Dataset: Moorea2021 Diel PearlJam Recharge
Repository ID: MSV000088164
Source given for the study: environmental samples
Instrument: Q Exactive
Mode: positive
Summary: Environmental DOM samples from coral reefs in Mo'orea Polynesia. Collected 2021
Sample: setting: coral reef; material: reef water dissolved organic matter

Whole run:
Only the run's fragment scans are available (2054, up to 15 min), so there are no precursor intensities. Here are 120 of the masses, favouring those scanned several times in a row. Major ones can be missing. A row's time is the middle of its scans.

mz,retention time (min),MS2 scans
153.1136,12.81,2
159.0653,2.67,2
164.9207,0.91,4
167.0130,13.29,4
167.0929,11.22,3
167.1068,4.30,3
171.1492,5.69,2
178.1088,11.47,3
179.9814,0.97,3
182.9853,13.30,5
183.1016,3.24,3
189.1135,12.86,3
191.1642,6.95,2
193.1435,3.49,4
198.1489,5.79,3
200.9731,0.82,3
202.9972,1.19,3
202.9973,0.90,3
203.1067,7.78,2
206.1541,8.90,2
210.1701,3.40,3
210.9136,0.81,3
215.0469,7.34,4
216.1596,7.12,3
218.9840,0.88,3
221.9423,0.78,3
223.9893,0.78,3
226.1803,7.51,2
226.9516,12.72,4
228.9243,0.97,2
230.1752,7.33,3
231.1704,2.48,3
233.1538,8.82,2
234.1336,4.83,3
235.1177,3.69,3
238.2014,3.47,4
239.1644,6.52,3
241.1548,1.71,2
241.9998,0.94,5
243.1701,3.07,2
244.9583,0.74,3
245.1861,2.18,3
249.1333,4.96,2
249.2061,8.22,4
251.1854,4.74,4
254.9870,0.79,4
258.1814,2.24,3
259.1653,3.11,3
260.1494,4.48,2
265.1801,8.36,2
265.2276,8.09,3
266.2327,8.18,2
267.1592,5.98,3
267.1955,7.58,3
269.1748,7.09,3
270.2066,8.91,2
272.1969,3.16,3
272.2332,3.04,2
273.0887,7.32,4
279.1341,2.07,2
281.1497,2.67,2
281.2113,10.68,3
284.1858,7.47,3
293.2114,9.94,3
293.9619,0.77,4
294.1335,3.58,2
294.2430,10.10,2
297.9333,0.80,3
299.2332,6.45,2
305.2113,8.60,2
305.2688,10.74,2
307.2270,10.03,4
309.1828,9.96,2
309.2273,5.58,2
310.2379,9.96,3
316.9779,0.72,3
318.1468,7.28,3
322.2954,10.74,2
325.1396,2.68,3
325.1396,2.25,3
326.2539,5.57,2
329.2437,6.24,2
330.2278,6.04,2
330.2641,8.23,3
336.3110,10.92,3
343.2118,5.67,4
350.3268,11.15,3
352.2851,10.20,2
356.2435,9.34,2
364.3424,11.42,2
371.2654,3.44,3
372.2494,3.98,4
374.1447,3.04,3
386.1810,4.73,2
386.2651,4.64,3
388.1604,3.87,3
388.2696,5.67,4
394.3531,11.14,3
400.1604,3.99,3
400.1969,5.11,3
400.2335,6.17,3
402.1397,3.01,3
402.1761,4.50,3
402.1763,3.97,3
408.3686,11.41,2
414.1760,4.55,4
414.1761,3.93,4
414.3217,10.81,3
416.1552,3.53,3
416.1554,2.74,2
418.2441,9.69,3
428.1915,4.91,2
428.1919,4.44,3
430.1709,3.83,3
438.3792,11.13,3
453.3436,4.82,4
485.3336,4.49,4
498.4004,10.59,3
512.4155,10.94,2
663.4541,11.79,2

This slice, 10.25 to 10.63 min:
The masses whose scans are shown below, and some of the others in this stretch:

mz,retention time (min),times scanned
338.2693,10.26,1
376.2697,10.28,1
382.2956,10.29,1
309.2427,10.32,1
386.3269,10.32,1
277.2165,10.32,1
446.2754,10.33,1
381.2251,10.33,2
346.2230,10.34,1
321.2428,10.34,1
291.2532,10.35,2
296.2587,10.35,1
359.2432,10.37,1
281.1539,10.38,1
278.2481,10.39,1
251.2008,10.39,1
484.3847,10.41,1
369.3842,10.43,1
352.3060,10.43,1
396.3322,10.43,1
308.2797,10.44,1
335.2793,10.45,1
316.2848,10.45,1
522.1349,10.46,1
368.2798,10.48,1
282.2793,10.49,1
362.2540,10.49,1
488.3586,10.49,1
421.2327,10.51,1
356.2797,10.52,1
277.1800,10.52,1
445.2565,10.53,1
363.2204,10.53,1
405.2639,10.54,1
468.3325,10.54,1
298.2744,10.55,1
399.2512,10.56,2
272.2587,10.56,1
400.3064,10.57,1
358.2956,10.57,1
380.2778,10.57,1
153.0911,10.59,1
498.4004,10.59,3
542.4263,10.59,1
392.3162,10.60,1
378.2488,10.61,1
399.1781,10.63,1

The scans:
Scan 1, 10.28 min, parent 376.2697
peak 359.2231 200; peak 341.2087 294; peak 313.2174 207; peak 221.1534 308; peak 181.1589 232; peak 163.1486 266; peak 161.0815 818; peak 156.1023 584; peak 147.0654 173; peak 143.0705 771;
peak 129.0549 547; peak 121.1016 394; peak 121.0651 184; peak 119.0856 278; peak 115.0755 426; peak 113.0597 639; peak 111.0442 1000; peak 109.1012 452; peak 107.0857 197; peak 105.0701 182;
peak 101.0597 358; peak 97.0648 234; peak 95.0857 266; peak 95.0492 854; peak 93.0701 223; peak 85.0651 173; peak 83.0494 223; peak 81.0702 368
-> The ion is C19H38NO6+. Class: Fatty Acyls.
Annotated peaks: 81.0702 C6H9+; 83.0494 C5H7O+; 85.0651 C5H9O+; 93.0701 C7H9+; 95.0492 C6H7O+; 95.0857 C7H11+; 97.0648 C6H9O+; 101.0597 C5H9O2+; 105.0701 C8H9+; 107.0857 C8H11+; 109.1012 C8H13+; 111.0442 C6H7O2+; 113.0597 C6H9O2+; 115.0755 C6H11O2+; 119.0856 C9H11+; 121.0651 C8H9O+; 121.1016 C9H13+; 129.0549 C6H9O3+; 143.0705 C7H11O3+; 147.0654 C6H11O4+; 156.1023 C8H14NO2+; 161.0815 C7H13O4+; 163.1486 C12H19+; 181.1589 C12H21O+

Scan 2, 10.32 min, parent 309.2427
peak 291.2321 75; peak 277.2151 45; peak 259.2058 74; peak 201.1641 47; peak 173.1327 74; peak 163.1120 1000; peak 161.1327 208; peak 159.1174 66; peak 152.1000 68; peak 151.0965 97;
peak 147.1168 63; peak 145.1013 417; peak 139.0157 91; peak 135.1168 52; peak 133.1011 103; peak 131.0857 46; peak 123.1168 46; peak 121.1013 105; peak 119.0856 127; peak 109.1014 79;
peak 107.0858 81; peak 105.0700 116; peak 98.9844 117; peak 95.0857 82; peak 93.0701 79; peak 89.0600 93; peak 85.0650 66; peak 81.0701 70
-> The ion is C19H33O3+.
Annotated peaks: 81.0701 C6H9+; 85.0650 C5H9O+; 93.0701 C7H9+; 95.0857 C7H11+; 105.0700 C8H9+; 107.0858 C8H11+; 109.1014 C8H13+; 119.0856 C9H11+; 121.1013 C9H13+; 123.1168 C9H15+; 131.0857 C10H11+; 133.1011 C10H13+; 135.1168 C10H15+; 145.1013 C11H13+; 147.1168 C11H15+; 159.1174 C12H15+; 161.1327 C12H17+; 163.1120 C11H15O+; 259.2058 C18H27O+; 291.2321 C19H31O2+ (loss of H2O)

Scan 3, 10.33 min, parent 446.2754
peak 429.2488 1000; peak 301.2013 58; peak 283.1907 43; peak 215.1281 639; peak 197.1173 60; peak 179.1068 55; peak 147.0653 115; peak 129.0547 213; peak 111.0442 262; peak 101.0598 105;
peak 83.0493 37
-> The ion is C22H40NO8+.
Annotated peaks: 101.0598 C5H9O2+; 111.0442 C6H7O2+; 129.0547 C6H9O3+; 147.0653 C6H11O4+; 179.1068 C11H15O2+; 197.1173 C11H17O3+; 215.1281 C11H19O4+; 283.1907 C16H27O4+; 301.2013 C16H29O5+; 429.2488 C22H37O8+ (loss of NH3)

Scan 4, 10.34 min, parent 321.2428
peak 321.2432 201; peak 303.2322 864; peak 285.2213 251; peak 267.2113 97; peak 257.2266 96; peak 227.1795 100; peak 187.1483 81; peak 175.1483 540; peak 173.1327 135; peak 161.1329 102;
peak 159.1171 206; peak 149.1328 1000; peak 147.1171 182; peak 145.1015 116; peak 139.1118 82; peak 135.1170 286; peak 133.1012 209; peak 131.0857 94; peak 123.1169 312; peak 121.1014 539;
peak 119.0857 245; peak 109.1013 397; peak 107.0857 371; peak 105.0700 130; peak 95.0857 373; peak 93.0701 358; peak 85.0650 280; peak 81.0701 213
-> Likely formula C20H32O3 ([M+H]+, ion C20H33O3+).
Annotated peaks: 81.0701 C6H9+; 85.0650 C5H9O+; 93.0701 C7H9+; 95.0857 C7H11+; 105.0700 C8H9+; 107.0857 C8H11+; 109.1013 C8H13+; 119.0857 C9H11+; 121.1014 C9H13+; 123.1169 C9H15+; 131.0857 C10H11+; 133.1012 C10H13+; 135.1170 C10H15+; 139.1118 C9H15O+; 145.1015 C11H13+; 147.1171 C11H15+; 149.1328 C11H17+; 159.1171 C12H15+; 161.1329 C12H17+; 173.1327 C13H17+; 175.1483 C13H19+; 187.1483 C14H19+; 227.1795 C17H23+; 257.2266 C19H29+ (loss of CH2O2 + H2O); 267.2113 C20H27+ (loss of 3 H2O); 285.2213 C20H29O+ (loss of 2 H2O); 303.2322 C20H31O2+ (loss of H2O); 321.2432 C20H33O3+ precursor

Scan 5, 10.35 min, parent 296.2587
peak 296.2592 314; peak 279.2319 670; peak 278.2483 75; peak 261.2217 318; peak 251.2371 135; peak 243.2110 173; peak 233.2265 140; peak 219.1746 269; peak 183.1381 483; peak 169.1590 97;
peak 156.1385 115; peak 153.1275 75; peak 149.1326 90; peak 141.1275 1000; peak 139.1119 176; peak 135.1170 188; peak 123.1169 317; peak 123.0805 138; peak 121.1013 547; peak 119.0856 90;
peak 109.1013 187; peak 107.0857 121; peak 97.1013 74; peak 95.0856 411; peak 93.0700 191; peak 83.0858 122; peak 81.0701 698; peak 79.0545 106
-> The ion is C18H34NO2+.
Annotated peaks: 79.0545 C6H7+; 81.0701 C6H9+; 83.0858 C6H11+; 93.0700 C7H9+; 95.0856 C7H11+; 97.1013 C7H13+; 107.0857 C8H11+; 109.1013 C8H13+; 119.0856 C9H11+; 121.1013 C9H13+; 123.0805 C8H11O+; 123.1169 C9H15+; 135.1170 C10H15+; 139.1119 C9H15O+; 141.1275 C9H17O+; 149.1326 C11H17+; 153.1275 C10H17O+; 156.1385 C9H18NO+; 169.1590 C11H21O+; 183.1381 C11H19O2+; 219.1746 C15H23O+; 233.2265 C17H29+ (loss of CH5NO2); 243.2110 C18H27+ (loss of 2 H2O + NH3); 251.2371 C17H31O+ (loss of CH3NO); 261.2217 C18H29O+ (loss of H2O + NH3); 278.2483 C18H32NO+ (loss of H2O); 279.2319 C18H31O2+ (loss of NH3); 296.2592 C18H34NO2+ precursor

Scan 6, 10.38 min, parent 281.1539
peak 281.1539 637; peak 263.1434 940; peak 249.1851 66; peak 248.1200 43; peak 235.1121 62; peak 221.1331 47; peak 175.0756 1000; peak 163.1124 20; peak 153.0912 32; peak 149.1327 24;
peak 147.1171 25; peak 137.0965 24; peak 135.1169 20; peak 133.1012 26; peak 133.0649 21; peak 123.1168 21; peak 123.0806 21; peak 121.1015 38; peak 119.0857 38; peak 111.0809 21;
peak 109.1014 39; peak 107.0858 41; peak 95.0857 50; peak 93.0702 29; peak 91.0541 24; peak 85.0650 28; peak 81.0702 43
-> Likely formula C19H20O2 ([M+H]+, ion C19H21O2+).
Annotated peaks: 81.0702 C6H9+; 95.0857 C7H11+; 107.0858 C8H11+; 175.0756 C11H11O2+; 221.1331 C17H17+ (loss of C2H4O2); 235.1121 C17H15O+ (loss of C2H6O); 263.1434 C19H19O+ (loss of H2O); 281.1539 C19H21O2+ precursor

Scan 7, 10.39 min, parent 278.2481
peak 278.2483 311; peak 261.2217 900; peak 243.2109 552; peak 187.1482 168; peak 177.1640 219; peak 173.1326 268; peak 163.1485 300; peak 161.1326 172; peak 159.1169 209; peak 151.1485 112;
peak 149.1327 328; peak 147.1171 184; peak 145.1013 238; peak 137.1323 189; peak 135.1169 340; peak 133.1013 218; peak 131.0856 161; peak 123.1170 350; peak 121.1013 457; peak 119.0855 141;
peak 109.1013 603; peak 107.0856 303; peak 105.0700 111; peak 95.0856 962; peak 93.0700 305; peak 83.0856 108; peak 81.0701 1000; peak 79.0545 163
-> The ion is C18H32NO+.
Annotated peaks: 79.0545 C6H7+; 81.0701 C6H9+; 83.0856 C6H11+; 93.0700 C7H9+; 95.0856 C7H11+; 105.0700 C8H9+; 107.0856 C8H11+; 109.1013 C8H13+; 119.0855 C9H11+; 121.1013 C9H13+; 123.1170 C9H15+; 131.0856 C10H11+; 133.1013 C10H13+; 135.1169 C10H15+; 137.1323 C10H17+; 145.1013 C11H13+; 147.1171 C11H15+; 149.1327 C11H17+; 151.1485 C11H19+; 161.1326 C12H17+; 163.1485 C12H19+; 177.1640 C13H21+; 243.2109 C18H27+ (loss of H2O + NH3); 261.2217 C18H29O+ (loss of NH3); 278.2483 C18H32NO+ precursor

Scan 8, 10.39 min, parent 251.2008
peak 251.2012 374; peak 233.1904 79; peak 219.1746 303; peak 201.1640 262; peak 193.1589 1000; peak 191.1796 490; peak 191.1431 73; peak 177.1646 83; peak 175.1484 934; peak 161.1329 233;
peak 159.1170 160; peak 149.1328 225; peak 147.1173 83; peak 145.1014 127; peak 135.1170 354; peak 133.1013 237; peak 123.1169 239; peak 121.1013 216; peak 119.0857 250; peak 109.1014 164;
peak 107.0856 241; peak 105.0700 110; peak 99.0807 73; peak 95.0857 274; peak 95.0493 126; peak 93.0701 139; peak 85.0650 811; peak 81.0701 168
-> The ion is C16H27O2+.
Annotated peaks: 81.0701 C6H9+; 85.0650 C5H9O+; 93.0701 C7H9+; 95.0493 C6H7O+; 95.0857 C7H11+; 99.0807 C6H11O+; 105.0700 C8H9+; 107.0856 C8H11+; 109.1014 C8H13+; 119.0857 C9H11+; 121.1013 C9H13+; 123.1169 C9H15+; 133.1013 C10H13+; 135.1170 C10H15+; 147.1173 C11H15+; 149.1328 C11H17+; 161.1329 C12H17+ (loss of C4H10O2); 175.1484 C13H19+ (loss of C3H8O2); 177.1646 C13H21+ (loss of C3H6O2); 191.1431 C13H19O+ (loss of C3H8O); 191.1796 C14H23+ (loss of C2H4O2); 193.1589 C13H21O+ (loss of C3H6O); 201.1640 C15H21+; 219.1746 C15H23O+ (loss of CH4O); 233.1904 C16H25O+ (loss of H2O); 251.2012 C16H27O2+ precursor

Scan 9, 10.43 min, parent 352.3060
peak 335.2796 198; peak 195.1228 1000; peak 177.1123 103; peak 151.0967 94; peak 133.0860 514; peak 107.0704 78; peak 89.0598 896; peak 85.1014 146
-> Likely formula C18H38O5 ([M+NH4]+, ion C18H42NO5+). Class: Organooxygen compounds.
Annotated peaks: 85.1014 C6H13+; 107.0704 C4H11O3+; 151.0967 C6H15O4+; 195.1228 C8H19O5+; 335.2796 C18H39O5+ (loss of NH3)
Chance of each structure for C18H38O5 [M+NH4]+: 2-[2-[2-(2-decoxyethoxy)ethoxy]ethoxy]ethanol, CCCCCCCCCCOCCOCCOCCOCCO (0.37); 2-[2-[2-[2-(8-methylnonoxy)ethoxy]ethoxy]ethoxy]ethanol, CC(C)CCCCCCCOCCOCCOCCOCCO (0.05); other (0.58)

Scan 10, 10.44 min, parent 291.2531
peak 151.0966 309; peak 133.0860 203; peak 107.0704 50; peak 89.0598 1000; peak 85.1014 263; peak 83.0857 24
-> The ion is C16H35O4+. Class: Organooxygen compounds.
Annotated peaks: 85.1014 C6H13+; 107.0704 C4H11O3+; 151.0966 C6H15O4+

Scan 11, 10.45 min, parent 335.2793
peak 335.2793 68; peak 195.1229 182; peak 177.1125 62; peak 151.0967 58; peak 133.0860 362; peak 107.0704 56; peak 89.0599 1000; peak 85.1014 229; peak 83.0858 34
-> Elutes with scan 9, and together they fit one molecule, C18H38O5, as [M+NH4]+ there and [M+H]+ here. The ion is then C18H39O5+.
Annotated peaks: 83.0858 C6H11+; 107.0704 C4H11O3+; 151.0967 C6H15O4+; 195.1229 C8H19O5+; 335.2793 C18H39O5+ precursor

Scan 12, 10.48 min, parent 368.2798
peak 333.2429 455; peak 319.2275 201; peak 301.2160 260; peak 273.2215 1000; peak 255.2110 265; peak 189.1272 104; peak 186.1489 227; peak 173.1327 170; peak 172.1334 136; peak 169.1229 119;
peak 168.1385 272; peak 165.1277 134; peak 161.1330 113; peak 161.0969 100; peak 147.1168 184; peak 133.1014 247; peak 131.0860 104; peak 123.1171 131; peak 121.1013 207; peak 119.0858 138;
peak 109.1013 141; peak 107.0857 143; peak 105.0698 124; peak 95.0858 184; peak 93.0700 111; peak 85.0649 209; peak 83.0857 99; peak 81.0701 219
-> The ion is C21H38NO4+.
Annotated peaks: 81.0701 C6H9+; 83.0857 C6H11+; 85.0649 C5H9O+; 93.0700 C7H9+; 95.0858 C7H11+; 105.0698 C8H9+; 107.0857 C8H11+; 109.1013 C8H13+; 119.0858 C9H11+; 121.1013 C9H13+; 123.1171 C9H15+; 131.0860 C10H11+; 133.1014 C10H13+; 147.1168 C11H15+; 161.0969 C11H13O+; 161.1330 C12H17+; 165.1277 C11H17O+; 168.1385 C10H18NO+; 169.1229 C10H17O2+; 172.1334 C9H18NO2+; 173.1327 C13H17+; 186.1489 C10H20NO2+; 189.1272 C13H17O+; 255.2110 C19H27+; 273.2215 C19H29O+; 301.2160 C20H29O2+; 319.2275 C20H31O3+; 333.2429 C21H33O3+ (loss of H2O + NH3)

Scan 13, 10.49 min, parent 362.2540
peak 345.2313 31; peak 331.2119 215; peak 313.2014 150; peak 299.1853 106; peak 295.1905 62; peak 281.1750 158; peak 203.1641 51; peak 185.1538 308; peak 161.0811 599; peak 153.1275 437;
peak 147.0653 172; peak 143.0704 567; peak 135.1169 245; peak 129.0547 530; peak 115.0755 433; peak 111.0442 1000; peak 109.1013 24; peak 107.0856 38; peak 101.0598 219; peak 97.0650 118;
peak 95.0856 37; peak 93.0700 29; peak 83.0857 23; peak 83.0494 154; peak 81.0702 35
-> The ion is C18H36NO6+. Class: Fatty Acyls.
Annotated peaks: 83.0494 C5H7O+; 97.0650 C6H9O+; 101.0598 C5H9O2+; 111.0442 C6H7O2+; 115.0755 C6H11O2+; 129.0547 C6H9O3+; 135.1169 C10H15+; 143.0704 C7H11O3+; 147.0653 C6H11O4+; 153.1275 C10H17O+; 161.0811 C7H13O4+; 185.1538 C11H21O2+; 203.1641 C11H23O3+; 281.1750 C16H25O4+; 295.1905 C17H27O4+; 299.1853 C16H27O5+; 313.2014 C17H29O5+; 331.2119 C17H31O6+ (loss of CH5N)

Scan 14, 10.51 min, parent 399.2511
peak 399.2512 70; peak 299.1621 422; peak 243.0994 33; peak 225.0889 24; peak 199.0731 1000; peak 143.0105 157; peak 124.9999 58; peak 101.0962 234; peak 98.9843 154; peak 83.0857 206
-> [M+H]+, C18H39O7P, CCCCOCCOP(=O)(OCCOCCCC)OCCOCCCC, Tri(butoxyethyl)phosphate [level 2].
Annotated peaks: 83.0857 C6H11+; 98.9843 H4O4P+; 101.0962 C6H13O+ from *CCOCCCC; 124.9999 C2H6O4P+; 143.0105 C2H8O5P+; 199.0731 C6H16O5P+; 225.0889 C8H18O5P+; 243.0994 C8H20O6P+; 299.1621 C12H28O6P+ from *OP(=O)(OCCOCCCC)OCCOCCCC; 399.2512 C18H40O7P+ precursor

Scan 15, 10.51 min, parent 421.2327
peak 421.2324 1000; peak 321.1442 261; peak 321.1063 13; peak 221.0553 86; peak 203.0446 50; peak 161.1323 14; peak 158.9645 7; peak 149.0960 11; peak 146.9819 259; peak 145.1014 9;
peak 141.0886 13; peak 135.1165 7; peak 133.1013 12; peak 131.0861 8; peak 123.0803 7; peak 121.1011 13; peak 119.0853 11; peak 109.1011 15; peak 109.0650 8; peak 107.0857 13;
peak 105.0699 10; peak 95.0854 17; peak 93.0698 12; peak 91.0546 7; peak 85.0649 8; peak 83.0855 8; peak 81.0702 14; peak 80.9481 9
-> Comes out with scan 14, and the two masses fit one molecule, C18H39O7P, as [M+H]+ there and [M+Na]+ here. That would make the ion C18H39NaO7P+.
Annotated peaks: 81.0702 C6H9+; 93.0698 C7H9+; 95.0854 C7H11+; 107.0857 C8H11+; 109.1011 C8H13+; 119.0853 C9H11+; 121.1011 C9H13+; 133.1013 C10H13+; 141.0886 C6H14NaO2+; 146.9819 C2H5NaO4P+; 149.0960 C10H13O+; 161.1323 C12H17+; 203.0446 C6H13NaO4P+; 221.0553 C6H15NaO5P+; 321.1442 C12H27NaO6P+; 421.2324 C18H39NaO7P+ precursor
Chance of each structure for C18H39O7P [M+Na]+: Tri(butoxyethyl)phosphate, CCCCOCCOP(=O)(OCCOCCCC)OCCOCCCC (0.17); other (0.83)

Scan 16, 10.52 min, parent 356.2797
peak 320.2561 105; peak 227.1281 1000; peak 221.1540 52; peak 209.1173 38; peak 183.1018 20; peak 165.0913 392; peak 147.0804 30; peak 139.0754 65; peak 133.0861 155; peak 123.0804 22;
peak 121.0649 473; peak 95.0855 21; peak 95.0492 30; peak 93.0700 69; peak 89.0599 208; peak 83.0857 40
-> Likely formula C20H34O4 ([M+NH4]+, ion C20H38NO4+).
Annotated peaks: 83.0857 C6H11+; 93.0700 C7H9+; 121.0649 C8H9O+; 139.0754 C8H11O2+; 165.0913 C10H13O2+; 227.1281 C12H19O4+
Chance of each structure for C20H34O4 [M+NH4]+: CC(C)(C)CC(C)(C)c1ccc(OCCOCCOCCO)cc1 (0.49); other (0.51)

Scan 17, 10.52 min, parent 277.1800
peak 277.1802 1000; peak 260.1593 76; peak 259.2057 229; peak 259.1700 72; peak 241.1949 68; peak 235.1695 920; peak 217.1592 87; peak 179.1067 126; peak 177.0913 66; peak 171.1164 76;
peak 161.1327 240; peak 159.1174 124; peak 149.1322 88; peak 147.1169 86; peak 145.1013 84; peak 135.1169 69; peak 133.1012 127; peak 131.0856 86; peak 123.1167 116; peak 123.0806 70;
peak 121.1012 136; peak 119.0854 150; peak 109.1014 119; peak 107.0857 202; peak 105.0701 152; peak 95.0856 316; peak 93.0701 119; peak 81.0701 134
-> Likely formula C17H24O3 ([M+H]+, ion C17H25O3+).
Annotated peaks: 81.0701 C6H9+; 93.0701 C7H9+; 95.0856 C7H11+; 105.0701 C8H9+; 107.0857 C8H11+; 109.1014 C8H13+; 119.0854 C9H11+; 121.1012 C9H13+; 123.0806 C8H11O+; 123.1167 C9H15+; 131.0856 C10H11+; 133.1012 C10H13+; 135.1169 C10H15+; 145.1013 C11H13+; 147.1169 C11H15+; 149.1322 C11H17+; 159.1174 C12H15+; 161.1327 C12H17+; 171.1164 C13H15+; 177.0913 C11H13O2+; 179.1067 C11H15O2+ (loss of C6H10O); 217.1592 C15H21O+ (loss of C2H4O2); 235.1695 C15H23O2+ (loss of C2H2O); 259.1700 C17H23O2+ (loss of H2O); 277.1802 C17H25O3+ precursor

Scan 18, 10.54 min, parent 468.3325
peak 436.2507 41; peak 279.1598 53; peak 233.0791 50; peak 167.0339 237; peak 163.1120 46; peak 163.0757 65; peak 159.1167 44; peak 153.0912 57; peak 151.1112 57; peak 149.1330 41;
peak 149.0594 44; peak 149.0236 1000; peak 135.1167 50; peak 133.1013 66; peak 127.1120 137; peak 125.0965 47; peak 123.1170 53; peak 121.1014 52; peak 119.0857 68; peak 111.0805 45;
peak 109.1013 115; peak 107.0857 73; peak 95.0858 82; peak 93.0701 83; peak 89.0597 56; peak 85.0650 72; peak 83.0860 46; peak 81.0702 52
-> Best ion formula, uncertain: C26H46NO6+.
Annotated peaks: 81.0702 C6H9+; 83.0860 C6H11+; 85.0650 C5H9O+; 93.0701 C7H9+; 95.0858 C7H11+; 107.0857 C8H11+; 109.1013 C8H13+; 111.0805 C7H11O+; 119.0857 C9H11+; 121.1014 C9H13+; 123.1170 C9H15+; 125.0965 C8H13O+; 127.1120 C8H15O+; 133.1013 C10H13+; 135.1167 C10H15+; 149.0236 C8H5O3+; 149.0594 C9H9O2+; 149.1330 C11H17+; 151.1112 C10H15O+; 153.0912 C9H13O2+; 159.1167 C12H15+; 163.0757 C10H11O2+; 163.1120 C11H15O+; 167.0339 C8H7O4+; 279.1598 C16H23O4+

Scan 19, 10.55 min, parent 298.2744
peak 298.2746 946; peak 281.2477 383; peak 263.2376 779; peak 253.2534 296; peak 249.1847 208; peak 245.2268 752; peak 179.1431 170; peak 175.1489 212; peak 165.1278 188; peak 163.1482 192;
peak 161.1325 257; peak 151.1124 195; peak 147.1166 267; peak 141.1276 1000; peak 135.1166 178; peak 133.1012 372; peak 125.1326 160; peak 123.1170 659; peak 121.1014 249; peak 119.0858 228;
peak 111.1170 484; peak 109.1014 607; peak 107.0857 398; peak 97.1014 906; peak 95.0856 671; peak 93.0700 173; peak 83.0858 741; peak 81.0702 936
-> The ion is C18H36NO2+.
Annotated peaks: 81.0702 C6H9+; 83.0858 C6H11+; 93.0700 C7H9+; 95.0856 C7H11+; 97.1014 C7H13+; 107.0857 C8H11+; 109.1014 C8H13+; 111.1170 C8H15+; 119.0858 C9H11+; 121.1014 C9H13+; 123.1170 C9H15+; 125.1326 C9H17+; 133.1012 C10H13+; 135.1166 C10H15+; 141.1276 C9H17O+; 147.1166 C11H15+; 151.1124 C10H15O+; 161.1325 C12H17+; 163.1482 C12H19+; 245.2268 C18H29+ (loss of 2 H2O + NH3); 253.2534 C17H33O+ (loss of CH3NO); 263.2376 C18H31O+ (loss of H2O + NH3); 281.2477 C18H33O2+ (loss of NH3); 298.2746 C18H36NO2+ precursor

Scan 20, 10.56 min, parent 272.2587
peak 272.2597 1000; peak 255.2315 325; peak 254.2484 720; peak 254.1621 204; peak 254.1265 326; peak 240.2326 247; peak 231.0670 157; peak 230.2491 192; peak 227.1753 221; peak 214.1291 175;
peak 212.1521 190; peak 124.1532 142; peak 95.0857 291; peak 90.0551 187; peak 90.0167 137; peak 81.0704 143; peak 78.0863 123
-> The ion is C16H34NO2+.
Annotated peaks: 81.0704 C6H9+; 90.0551 C3H8NO2+; 95.0857 C7H11+; 230.2491 C14H32NO+ (loss of C2H2O); 240.2326 C15H30NO+ (loss of CH4O); 254.2484 C16H32NO+ (loss of H2O); 255.2315 C16H31O2+ (loss of NH3); 272.2597 C16H34NO2+ precursor

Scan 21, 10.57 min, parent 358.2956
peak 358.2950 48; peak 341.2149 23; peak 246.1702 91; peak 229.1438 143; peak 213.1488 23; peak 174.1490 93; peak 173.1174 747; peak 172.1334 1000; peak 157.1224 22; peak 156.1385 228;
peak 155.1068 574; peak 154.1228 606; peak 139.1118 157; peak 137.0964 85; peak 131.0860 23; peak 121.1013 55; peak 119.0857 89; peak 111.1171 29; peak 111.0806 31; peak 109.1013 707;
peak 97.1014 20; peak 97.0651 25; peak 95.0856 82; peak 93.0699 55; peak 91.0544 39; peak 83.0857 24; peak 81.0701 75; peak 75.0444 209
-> The ion is C20H40NO4+.
Annotated peaks: 75.0444 C3H7O2+; 81.0701 C6H9+; 93.0699 C7H9+; 95.0856 C7H11+; 109.1013 C8H13+; 119.0857 C9H11+; 121.1013 C9H13+; 137.0964 C9H13O+; 139.1118 C9H15O+; 154.1228 C9H16NO+; 155.1068 C9H15O2+; 156.1385 C9H18NO+; 172.1334 C9H18NO2+; 173.1174 C9H17O3+; 174.1490 C9H20NO2+; 229.1438 C12H21O4+; 246.1702 C12H24NO4+; 358.2950 C20H40NO4+ precursor

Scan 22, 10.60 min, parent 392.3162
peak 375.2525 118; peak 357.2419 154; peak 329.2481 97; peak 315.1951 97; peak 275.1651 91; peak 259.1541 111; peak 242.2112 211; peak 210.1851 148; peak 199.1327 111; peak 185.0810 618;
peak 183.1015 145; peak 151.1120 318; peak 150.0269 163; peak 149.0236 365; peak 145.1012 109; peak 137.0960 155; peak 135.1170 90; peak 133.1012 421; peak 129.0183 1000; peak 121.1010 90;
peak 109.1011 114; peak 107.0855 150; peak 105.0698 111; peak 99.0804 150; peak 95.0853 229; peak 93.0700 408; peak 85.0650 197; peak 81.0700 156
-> Small ions: 151.1120 C10H15O+, 145.1012 C11H13+, 137.0960 C9H13O+, 135.1170 C10H15+, 133.1012 C10H13+, 129.0183 C5H5O4+, 121.1010 C9H13+, 109.1011 C8H13+, 107.0855 C8H11+, 105.0698 C8H9+, 99.0804 C6H11O+, 95.0853 C7H11+, 93.0700 C7H9+, 85.0650 C5H9O+, 81.0700 C6H9+. Formula: undetermined. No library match.

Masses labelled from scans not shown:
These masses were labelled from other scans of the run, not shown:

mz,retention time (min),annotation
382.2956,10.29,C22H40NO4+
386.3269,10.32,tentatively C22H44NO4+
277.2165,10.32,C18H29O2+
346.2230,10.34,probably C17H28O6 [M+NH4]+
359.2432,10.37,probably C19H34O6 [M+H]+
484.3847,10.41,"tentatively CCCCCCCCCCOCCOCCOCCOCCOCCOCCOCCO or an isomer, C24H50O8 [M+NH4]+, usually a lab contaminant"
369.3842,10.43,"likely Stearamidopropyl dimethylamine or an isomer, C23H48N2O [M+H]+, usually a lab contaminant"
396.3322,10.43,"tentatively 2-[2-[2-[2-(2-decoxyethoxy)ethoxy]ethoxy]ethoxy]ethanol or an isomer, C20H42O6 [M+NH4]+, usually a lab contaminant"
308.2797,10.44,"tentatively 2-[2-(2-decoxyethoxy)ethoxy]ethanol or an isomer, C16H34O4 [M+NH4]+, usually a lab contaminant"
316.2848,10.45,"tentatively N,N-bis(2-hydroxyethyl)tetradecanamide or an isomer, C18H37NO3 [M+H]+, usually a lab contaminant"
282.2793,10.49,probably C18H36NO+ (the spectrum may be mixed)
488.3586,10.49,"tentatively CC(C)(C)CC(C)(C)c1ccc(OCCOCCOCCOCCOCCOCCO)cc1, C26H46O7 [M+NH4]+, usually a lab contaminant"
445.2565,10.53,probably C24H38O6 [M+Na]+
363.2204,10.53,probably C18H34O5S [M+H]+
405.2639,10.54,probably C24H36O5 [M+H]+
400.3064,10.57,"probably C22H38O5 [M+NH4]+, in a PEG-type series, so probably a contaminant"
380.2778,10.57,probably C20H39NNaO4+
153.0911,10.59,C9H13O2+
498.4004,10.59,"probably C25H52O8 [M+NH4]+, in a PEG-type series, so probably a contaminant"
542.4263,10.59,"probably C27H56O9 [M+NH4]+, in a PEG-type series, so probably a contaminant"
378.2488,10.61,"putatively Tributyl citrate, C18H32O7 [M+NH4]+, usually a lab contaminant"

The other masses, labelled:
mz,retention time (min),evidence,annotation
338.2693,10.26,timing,probably [M+NH4]+ of the molecule that gives 321.2428 (C20H32O3)
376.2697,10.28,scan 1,C19H38NO6+
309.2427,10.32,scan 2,C19H33O3+
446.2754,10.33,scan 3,C22H40NO8+
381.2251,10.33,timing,probably [M+Na]+ of the molecule that gives 359.2432 (C19H34O6)
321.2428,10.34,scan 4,probably C20H32O3 [M+H]+
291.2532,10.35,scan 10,C16H35O4+
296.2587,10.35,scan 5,C18H34NO2+
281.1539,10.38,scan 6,probably C19H20O2 [M+H]+
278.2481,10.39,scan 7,C18H32NO+
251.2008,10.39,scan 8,C16H27O2+
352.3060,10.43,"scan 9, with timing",probably [M+NH4]+ of the molecule that gives 335.2793 (C18H38O5)
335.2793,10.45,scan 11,probably C18H38O5 [M+H]+
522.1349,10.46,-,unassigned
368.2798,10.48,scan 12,C21H38NO4+
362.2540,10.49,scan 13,C18H36NO6+
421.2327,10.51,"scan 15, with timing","probably [M+Na]+ of the molecule that gives 399.2512 (putatively Tri(butoxyethyl)phosphate), usually a lab contaminant"
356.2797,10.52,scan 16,"probably C20H34O4 [M+NH4]+, in a PEG-type series, so probably a contaminant"
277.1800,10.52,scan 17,probably C17H24O3 [M+H]+
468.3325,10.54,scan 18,tentatively C26H46NO6+
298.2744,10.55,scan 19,C18H36NO2+
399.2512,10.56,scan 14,"putatively Tri(butoxyethyl)phosphate, C18H39O7P [M+H]+, usually a lab contaminant"
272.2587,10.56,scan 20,C16H34NO2+
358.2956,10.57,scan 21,C20H40NO4+
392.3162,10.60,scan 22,unassigned
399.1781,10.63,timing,"probably [M+K]+ of the molecule that gives 378.2488 (putatively Tributyl citrate), usually a lab contaminant"

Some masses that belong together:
- At 10.34 min, 2 masses probably come from one molecule, C20H32O3: 321.2428 [M+H]+ and 338.2693 [M+NH4]+.
- At 10.37 min, 2 masses probably come from one molecule, C19H34O6: 359.2432 [M+H]+ and 381.2251 [M+Na]+.
- At 10.45 min, 2 masses probably come from one molecule, C18H38O5: 335.2793 [M+H]+ and 352.3060 [M+NH4]+.
- At 10.56 min, 2 masses probably come from one molecule, putatively Tri(butoxyethyl)phosphate (C18H39O7P), usually a lab contaminant: 399.2512 [M+H]+ and 421.2327 [M+Na]+.
- At 10.61 min, 2 masses probably come from one molecule, putatively Tributyl citrate (C18H32O7), usually a lab contaminant: 378.2488 [M+NH4]+ and 399.1781 [M+K]+.